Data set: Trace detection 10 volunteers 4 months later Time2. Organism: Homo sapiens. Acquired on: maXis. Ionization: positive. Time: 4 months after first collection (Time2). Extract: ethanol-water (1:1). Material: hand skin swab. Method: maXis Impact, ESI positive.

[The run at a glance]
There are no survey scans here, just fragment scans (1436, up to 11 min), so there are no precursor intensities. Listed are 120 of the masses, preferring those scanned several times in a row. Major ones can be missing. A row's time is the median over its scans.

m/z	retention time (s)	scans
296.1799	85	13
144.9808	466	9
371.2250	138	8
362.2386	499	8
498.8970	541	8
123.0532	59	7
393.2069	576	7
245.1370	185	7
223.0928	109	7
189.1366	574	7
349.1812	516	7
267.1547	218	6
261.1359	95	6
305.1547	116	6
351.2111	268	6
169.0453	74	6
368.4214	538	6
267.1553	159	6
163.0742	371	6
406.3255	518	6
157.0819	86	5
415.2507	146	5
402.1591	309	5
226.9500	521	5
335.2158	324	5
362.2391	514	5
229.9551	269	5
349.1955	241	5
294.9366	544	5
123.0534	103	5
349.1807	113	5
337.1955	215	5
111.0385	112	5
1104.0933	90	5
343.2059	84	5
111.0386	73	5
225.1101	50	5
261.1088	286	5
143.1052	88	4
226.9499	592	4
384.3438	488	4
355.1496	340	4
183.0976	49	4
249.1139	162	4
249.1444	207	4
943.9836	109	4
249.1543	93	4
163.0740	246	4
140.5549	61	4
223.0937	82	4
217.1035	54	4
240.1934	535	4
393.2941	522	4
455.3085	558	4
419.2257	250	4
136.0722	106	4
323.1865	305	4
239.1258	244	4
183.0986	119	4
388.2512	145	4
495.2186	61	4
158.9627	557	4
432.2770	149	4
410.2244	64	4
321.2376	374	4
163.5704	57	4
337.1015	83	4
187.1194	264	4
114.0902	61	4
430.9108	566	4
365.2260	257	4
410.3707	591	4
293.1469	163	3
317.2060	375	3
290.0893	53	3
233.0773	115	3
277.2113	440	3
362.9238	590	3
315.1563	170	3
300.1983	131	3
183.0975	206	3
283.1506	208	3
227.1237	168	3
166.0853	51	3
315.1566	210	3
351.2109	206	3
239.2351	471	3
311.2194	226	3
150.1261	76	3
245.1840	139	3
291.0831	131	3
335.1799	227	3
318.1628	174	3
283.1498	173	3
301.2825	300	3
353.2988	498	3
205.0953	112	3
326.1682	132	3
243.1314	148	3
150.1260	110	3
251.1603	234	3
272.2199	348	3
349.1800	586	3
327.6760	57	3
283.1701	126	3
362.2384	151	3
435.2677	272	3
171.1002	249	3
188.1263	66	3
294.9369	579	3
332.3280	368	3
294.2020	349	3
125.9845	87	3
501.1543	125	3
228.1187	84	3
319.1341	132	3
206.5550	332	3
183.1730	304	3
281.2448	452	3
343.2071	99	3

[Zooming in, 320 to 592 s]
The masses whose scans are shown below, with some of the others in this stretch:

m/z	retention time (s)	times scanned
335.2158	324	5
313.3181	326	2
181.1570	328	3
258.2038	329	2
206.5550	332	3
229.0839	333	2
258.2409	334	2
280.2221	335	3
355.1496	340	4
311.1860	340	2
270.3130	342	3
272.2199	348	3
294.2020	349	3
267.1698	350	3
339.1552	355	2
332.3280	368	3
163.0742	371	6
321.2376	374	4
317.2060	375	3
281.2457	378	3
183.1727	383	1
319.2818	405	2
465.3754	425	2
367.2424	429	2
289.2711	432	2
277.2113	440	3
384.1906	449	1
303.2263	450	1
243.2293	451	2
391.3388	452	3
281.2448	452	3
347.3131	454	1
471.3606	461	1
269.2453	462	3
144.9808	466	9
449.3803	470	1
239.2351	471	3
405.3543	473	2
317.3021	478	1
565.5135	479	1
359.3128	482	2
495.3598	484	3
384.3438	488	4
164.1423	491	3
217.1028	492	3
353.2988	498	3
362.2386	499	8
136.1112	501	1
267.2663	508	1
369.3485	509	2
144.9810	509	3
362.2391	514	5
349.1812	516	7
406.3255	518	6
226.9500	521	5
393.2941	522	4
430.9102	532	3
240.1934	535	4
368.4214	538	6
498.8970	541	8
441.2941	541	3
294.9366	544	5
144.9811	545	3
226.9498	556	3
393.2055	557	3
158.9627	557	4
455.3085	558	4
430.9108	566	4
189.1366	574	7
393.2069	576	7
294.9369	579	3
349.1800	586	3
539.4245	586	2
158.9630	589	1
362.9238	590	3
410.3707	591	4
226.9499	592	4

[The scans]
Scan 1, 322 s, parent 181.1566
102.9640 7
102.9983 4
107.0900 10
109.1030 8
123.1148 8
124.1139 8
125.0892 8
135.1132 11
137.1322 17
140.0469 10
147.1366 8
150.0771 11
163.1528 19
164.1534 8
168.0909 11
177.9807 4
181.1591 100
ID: The ion is C12H21O+. A better scan would help confirm this.

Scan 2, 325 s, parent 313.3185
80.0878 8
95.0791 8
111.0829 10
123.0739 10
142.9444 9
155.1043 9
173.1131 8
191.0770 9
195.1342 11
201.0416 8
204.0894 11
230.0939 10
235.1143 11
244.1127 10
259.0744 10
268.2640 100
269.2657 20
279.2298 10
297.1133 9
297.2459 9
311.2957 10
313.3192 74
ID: Ion formula probably C19H41N2O+. A better scan would help confirm this.

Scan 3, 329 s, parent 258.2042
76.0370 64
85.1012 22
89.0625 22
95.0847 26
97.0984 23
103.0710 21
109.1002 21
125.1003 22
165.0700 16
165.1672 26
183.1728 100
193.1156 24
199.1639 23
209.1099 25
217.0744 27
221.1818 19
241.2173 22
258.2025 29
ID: The ion is C14H28NO3+. Much of the strong signal is not assigned to this ion.

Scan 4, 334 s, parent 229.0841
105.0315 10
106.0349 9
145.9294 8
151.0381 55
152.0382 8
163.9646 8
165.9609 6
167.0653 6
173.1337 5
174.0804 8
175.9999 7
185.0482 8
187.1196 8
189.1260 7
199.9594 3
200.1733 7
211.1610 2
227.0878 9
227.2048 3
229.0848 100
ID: [M+H]+ of C14H12O3; a weak lead is oxybenzone, COc1ccc(C(=O)c2ccccc2)c(O)c1 or something close to it.

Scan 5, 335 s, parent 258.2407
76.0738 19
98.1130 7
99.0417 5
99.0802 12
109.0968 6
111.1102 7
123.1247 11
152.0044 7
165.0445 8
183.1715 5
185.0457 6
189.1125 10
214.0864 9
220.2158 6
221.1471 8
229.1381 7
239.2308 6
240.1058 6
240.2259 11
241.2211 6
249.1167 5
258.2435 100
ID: Ion formula probably C15H32NO2+. A better scan would help confirm this.

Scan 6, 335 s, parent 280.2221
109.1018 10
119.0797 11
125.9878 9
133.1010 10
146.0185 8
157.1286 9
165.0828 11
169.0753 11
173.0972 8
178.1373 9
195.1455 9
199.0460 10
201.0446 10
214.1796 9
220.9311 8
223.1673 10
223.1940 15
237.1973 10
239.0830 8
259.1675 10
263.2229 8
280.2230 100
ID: Ion formula probably C15H31NNaO2+. Another ion of the same compound would help confirm this.

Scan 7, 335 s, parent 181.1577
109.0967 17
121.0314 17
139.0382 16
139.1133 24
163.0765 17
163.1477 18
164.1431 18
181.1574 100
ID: Ion formula probably C12H21O+.

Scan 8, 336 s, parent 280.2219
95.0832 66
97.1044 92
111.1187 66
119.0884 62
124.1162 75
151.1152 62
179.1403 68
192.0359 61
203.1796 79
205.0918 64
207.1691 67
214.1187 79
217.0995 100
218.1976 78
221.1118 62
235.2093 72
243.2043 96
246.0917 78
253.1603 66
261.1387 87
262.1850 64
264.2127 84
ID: Ion formula probably C15H31NNaO2+. Another ion of the same compound would help confirm this. Much of the strong signal is not assigned to this ion.

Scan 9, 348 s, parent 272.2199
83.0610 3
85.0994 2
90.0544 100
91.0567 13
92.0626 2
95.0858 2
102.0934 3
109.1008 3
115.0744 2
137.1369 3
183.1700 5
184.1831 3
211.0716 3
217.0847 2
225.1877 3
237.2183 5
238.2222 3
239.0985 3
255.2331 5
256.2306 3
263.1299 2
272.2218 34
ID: Ion formula probably C15H30NO3+. A better scan would help confirm this. (p = 0.73).
Fragment ions: m/z 90.0544 C3H8NO2+ | m/z 272.2218 C15H30NO3+ precursor

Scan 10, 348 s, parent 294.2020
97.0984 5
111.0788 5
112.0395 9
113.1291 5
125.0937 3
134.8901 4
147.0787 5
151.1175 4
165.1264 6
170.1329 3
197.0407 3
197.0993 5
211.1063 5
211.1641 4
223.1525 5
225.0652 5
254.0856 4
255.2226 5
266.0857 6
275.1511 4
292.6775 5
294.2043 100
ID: The ion is C15H29NNaO3+. Another ion of the same compound would help confirm this.

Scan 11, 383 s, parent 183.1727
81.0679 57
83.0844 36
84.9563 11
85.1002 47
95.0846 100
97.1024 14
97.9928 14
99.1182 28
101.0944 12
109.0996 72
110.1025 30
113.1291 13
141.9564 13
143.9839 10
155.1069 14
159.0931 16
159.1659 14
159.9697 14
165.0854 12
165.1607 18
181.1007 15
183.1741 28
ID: Ion formula probably C12H23O+. (p = 0.86).
Structure candidates for C12H22O [M+H]+, most likely first: Geosmin, CC1CCCC2(C)CCCCC12O: 25% | not listed: 75%
Fragment ions: m/z 81.0679 C6H9+ | m/z 83.0844 C6H11+ | m/z 85.1002 C6H13+ loss of C6H10O | m/z 95.0846 C7H11+ loss of C5H12O | m/z 97.1024 C7H13+ loss of C5H10O | m/z 99.1182 C7H15+ loss of C5H8O | m/z 101.0944 C6H13O+ loss of C6H10 | m/z 109.0996 C8H13+ loss of C4H10O | m/z 183.1741 C12H23O+ precursor

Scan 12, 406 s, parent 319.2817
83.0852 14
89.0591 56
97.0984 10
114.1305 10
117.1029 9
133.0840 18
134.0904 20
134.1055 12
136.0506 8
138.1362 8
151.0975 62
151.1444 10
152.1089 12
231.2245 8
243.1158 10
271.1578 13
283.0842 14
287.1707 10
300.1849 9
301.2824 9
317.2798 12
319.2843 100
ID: Ion formula probably C18H39O4+. Possibly formed in the source.

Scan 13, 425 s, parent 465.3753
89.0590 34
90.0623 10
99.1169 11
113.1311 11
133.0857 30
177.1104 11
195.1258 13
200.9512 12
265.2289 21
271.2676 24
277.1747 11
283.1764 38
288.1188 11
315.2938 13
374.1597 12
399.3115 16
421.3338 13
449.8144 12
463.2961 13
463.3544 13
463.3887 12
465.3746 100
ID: The ion is C25H53O7+. A better scan would help confirm this.

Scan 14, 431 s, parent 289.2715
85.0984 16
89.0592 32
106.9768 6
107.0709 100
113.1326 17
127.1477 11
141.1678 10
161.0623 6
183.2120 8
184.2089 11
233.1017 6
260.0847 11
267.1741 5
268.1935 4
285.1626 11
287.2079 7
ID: Likely formula C17H36O3 ([M+H]+, ion C17H37O3+). A better scan would help confirm this. (p = 0.85).
Structure candidates for C17H36O3 [M+H]+, most likely first: 2-(2-tridecoxyethoxy)ethanol, CCCCCCCCCCCCCOCCOCCO: 32% | 2-[2-(11-methyldodecoxy)ethoxy]ethanol, CC(C)CCCCCCCCCCOCCOCCO: 3% | not listed: 65%
Fragment ions: m/z 107.0709 C4H11O3+ | m/z 113.1326 C8H17+ | m/z 127.1477 C9H19+ | m/z 183.2120 C13H27+

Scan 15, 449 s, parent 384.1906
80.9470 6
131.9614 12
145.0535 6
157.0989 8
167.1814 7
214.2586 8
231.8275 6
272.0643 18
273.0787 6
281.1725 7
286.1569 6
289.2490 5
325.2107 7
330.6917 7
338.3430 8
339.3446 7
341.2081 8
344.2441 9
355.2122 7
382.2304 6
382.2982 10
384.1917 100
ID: Ion formula probably C24H27NNaO2+. Another ion of the same compound would help confirm this.

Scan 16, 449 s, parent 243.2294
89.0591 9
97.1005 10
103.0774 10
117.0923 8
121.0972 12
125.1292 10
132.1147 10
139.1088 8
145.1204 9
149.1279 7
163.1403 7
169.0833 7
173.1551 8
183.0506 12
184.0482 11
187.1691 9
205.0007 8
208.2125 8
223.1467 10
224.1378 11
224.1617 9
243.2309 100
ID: Ion formula probably C15H31O2+. A better scan would help confirm this.

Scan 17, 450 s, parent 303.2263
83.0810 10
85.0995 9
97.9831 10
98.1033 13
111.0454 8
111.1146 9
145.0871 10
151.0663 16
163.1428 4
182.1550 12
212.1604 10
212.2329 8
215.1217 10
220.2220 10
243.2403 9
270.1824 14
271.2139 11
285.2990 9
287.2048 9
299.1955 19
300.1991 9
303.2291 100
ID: Ion formula probably C18H32NaO2+. Another ion of the same compound would help confirm this.

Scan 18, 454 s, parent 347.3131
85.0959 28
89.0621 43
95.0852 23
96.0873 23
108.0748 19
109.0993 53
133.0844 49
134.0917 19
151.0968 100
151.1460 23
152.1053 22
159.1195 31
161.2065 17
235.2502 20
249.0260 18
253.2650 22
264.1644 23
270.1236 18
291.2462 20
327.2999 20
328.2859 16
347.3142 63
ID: Ion formula probably C20H43O4+. Much of the strong signal is not assigned to this ion.

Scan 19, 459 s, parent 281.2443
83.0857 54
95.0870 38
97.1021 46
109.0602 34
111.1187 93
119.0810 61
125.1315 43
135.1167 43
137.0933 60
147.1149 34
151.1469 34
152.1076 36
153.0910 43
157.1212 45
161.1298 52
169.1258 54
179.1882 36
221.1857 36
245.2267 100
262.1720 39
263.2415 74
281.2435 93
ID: Ion formula probably C18H33O2+. A better scan would help confirm this. Much of the strong signal is not assigned to this ion.

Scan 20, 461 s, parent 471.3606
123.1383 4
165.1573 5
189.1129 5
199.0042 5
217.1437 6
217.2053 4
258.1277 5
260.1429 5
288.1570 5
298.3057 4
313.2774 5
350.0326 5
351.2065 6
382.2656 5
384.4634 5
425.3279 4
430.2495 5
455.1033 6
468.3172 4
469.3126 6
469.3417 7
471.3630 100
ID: Ion formula probably C27H51O6+. A better scan would help confirm this.

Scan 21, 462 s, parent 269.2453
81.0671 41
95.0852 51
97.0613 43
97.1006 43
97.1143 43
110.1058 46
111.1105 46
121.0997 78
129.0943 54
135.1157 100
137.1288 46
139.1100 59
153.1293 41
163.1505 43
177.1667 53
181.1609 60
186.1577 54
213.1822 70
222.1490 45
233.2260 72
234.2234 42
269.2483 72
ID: Ion formula probably C17H33O2+. Much of the strong signal is not assigned to this ion.

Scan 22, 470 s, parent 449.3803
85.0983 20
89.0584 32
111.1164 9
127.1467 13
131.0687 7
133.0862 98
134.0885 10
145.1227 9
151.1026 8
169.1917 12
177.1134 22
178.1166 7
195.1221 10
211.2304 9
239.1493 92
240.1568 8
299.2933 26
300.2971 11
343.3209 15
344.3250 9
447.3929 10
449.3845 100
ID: [M+H]+ of C25H52O6; a weak lead is CCCCCCCCCCCCCCCOCCOCCOCCOCCOCCO or something close to it. (p = 0.53). Likely class: Organooxygen compounds.
Fragment ions: m/z 111.1164 C8H15+ | m/z 127.1467 C9H19+ | m/z 131.0687 C6H11O3+ | m/z 145.1227 C8H17O2+ | m/z 195.1221 C8H19O5+ | m/z 239.1493 C10H23O6+ | m/z 299.2933 C19H39O2+ | m/z 343.3209 C21H43O3+ | m/z 449.3845 C25H53O6+ precursor

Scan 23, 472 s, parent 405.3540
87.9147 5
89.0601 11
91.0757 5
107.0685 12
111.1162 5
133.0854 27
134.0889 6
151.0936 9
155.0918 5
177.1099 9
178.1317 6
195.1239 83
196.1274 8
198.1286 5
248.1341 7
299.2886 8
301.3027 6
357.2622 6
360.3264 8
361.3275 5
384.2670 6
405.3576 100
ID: Ion formula probably C23H49O5+. (p = 0.58).
Fragment ions: m/z 91.0757 C4H11O2+ | m/z 107.0685 C4H11O3+ | m/z 111.1162 C8H15+ | m/z 195.1239 C8H19O5+ | m/z 361.3275 C21H45O4+ loss of C2H4O | m/z 405.3576 C23H49O5+ precursor

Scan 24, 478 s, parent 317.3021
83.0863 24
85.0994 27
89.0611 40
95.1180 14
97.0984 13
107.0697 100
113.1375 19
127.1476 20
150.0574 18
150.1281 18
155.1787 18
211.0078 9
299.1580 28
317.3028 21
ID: Likely formula C19H40O3 ([M+H]+, ion C19H41O3+). A better scan would help confirm this. (p = 0.86).
Structure candidates for C19H40O3 [M+H]+, most likely first: 2-(2-pentadecoxyethoxy)ethanol, CCCCCCCCCCCCCCCOCCOCCO: 39% | 2-[2-(3,7,11-trimethyldodecoxy)ethoxy]ethanol, CC(C)CCCC(C)CCCC(C)CCOCCOCCO: 4% | not listed: 57%
Fragment ions: m/z 83.0863 C6H11+ | m/z 85.0994 C6H13+ | m/z 107.0697 C4H11O3+ | m/z 127.1476 C9H19+ | m/z 155.1787 C11H23+ | m/z 317.3028 C19H41O3+ precursor

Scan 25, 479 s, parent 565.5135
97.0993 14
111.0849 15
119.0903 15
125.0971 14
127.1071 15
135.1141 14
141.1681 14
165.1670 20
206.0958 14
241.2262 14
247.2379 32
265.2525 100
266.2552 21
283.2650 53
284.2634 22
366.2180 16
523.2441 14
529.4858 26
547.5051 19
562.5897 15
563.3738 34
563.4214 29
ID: Ion formula probably C36H69O4+. Much of the strong signal is not assigned to this ion.

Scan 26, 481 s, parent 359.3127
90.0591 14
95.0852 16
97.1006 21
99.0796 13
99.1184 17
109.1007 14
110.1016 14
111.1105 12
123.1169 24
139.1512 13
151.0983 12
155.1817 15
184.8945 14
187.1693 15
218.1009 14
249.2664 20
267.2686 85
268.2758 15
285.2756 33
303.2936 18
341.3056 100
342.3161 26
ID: Ion formula probably C21H43O4+. (p = 0.83).
Fragment ions: m/z 95.0852 C7H11+ | m/z 97.1006 C7H13+ | m/z 99.0796 C6H11O+ | m/z 99.1184 C7H15+ | m/z 109.1007 C8H13+ | m/z 123.1169 C9H15+ | m/z 187.1693 C11H23O2+ | m/z 267.2686 C18H35O+ loss of C3H8O3 | m/z 285.2756 C18H37O2+ loss of C3H6O2 | m/z 341.3056 C21H41O3+ loss of H2O

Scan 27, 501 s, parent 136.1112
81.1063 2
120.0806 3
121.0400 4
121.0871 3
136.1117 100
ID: Ion formula probably C9H14N+.

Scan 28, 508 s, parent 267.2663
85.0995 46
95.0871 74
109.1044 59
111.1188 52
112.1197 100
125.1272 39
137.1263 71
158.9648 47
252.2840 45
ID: Ion formula probably C18H35O+. A better scan would help confirm this.

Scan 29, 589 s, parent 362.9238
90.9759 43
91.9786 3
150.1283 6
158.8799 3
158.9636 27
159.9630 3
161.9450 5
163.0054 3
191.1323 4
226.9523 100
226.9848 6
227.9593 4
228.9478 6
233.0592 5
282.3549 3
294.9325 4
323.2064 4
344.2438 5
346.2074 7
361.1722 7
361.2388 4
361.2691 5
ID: Likely salt cluster ion. (p = 0.80)

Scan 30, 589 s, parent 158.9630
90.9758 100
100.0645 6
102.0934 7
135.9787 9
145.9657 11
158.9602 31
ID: Likely salt cluster ion. (p = 0.80)

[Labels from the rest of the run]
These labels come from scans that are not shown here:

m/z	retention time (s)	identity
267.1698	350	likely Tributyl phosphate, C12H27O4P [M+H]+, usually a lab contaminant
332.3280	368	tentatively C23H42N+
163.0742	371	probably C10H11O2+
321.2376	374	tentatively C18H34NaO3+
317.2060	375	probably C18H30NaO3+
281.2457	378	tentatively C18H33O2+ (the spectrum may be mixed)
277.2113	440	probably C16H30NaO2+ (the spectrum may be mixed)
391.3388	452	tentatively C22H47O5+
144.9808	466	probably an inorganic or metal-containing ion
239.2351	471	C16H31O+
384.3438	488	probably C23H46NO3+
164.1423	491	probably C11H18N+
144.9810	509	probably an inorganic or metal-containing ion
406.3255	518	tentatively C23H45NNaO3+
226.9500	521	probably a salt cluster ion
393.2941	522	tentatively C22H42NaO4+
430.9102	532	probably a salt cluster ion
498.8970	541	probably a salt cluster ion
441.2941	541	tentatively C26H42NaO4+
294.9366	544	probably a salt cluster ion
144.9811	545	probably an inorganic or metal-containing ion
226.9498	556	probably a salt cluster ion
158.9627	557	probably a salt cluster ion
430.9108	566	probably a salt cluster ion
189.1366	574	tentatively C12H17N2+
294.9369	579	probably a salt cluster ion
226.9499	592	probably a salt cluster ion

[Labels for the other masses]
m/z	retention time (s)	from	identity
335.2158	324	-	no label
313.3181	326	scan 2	tentatively C19H41N2O+
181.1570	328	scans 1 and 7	probably C12H21O+
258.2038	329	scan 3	probably C14H28NO3+ (the spectrum may be mixed)
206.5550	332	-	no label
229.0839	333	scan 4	tentatively oxybenzone or an isomer, C14H12O3 [M+H]+
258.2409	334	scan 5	tentatively C15H32NO2+
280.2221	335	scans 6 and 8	tentatively C15H31NNaO2+
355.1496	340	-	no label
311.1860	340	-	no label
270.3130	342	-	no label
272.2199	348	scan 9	tentatively C15H30NO3+
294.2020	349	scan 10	probably C15H29NNaO3+
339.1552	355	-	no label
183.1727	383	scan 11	tentatively C12H23O+
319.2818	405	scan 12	tentatively C18H39O4+
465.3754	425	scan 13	probably C25H53O7+
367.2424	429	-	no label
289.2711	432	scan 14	probably C17H36O3 [M+H]+
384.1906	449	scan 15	tentatively C24H27NNaO2+
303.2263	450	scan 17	tentatively C18H32NaO2+
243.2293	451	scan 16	tentatively C15H31O2+
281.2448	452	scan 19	tentatively C18H33O2+ (the spectrum may be mixed)
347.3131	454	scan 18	tentatively C20H43O4+ (the spectrum may be mixed)
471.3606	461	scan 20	tentatively C27H51O6+
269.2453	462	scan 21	tentatively C17H33O2+ (the spectrum may be mixed)
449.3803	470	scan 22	tentatively CCCCCCCCCCCCCCCOCCOCCOCCOCCOCCO or an isomer, C25H52O6 [M+H]+, usually a lab contaminant
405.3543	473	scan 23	tentatively C23H49O5+
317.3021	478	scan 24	probably C19H40O3 [M+H]+
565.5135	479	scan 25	tentatively C36H69O4+ (the spectrum may be mixed)
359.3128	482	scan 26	tentatively C21H43O4+
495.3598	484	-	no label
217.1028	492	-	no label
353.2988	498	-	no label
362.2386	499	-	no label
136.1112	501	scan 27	tentatively C9H14N+
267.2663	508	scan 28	tentatively C18H35O+
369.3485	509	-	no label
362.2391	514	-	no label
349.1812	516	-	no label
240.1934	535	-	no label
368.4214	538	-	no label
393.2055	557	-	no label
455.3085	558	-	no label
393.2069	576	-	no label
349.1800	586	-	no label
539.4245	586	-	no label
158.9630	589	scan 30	probably a salt cluster ion
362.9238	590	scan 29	probably a salt cluster ion
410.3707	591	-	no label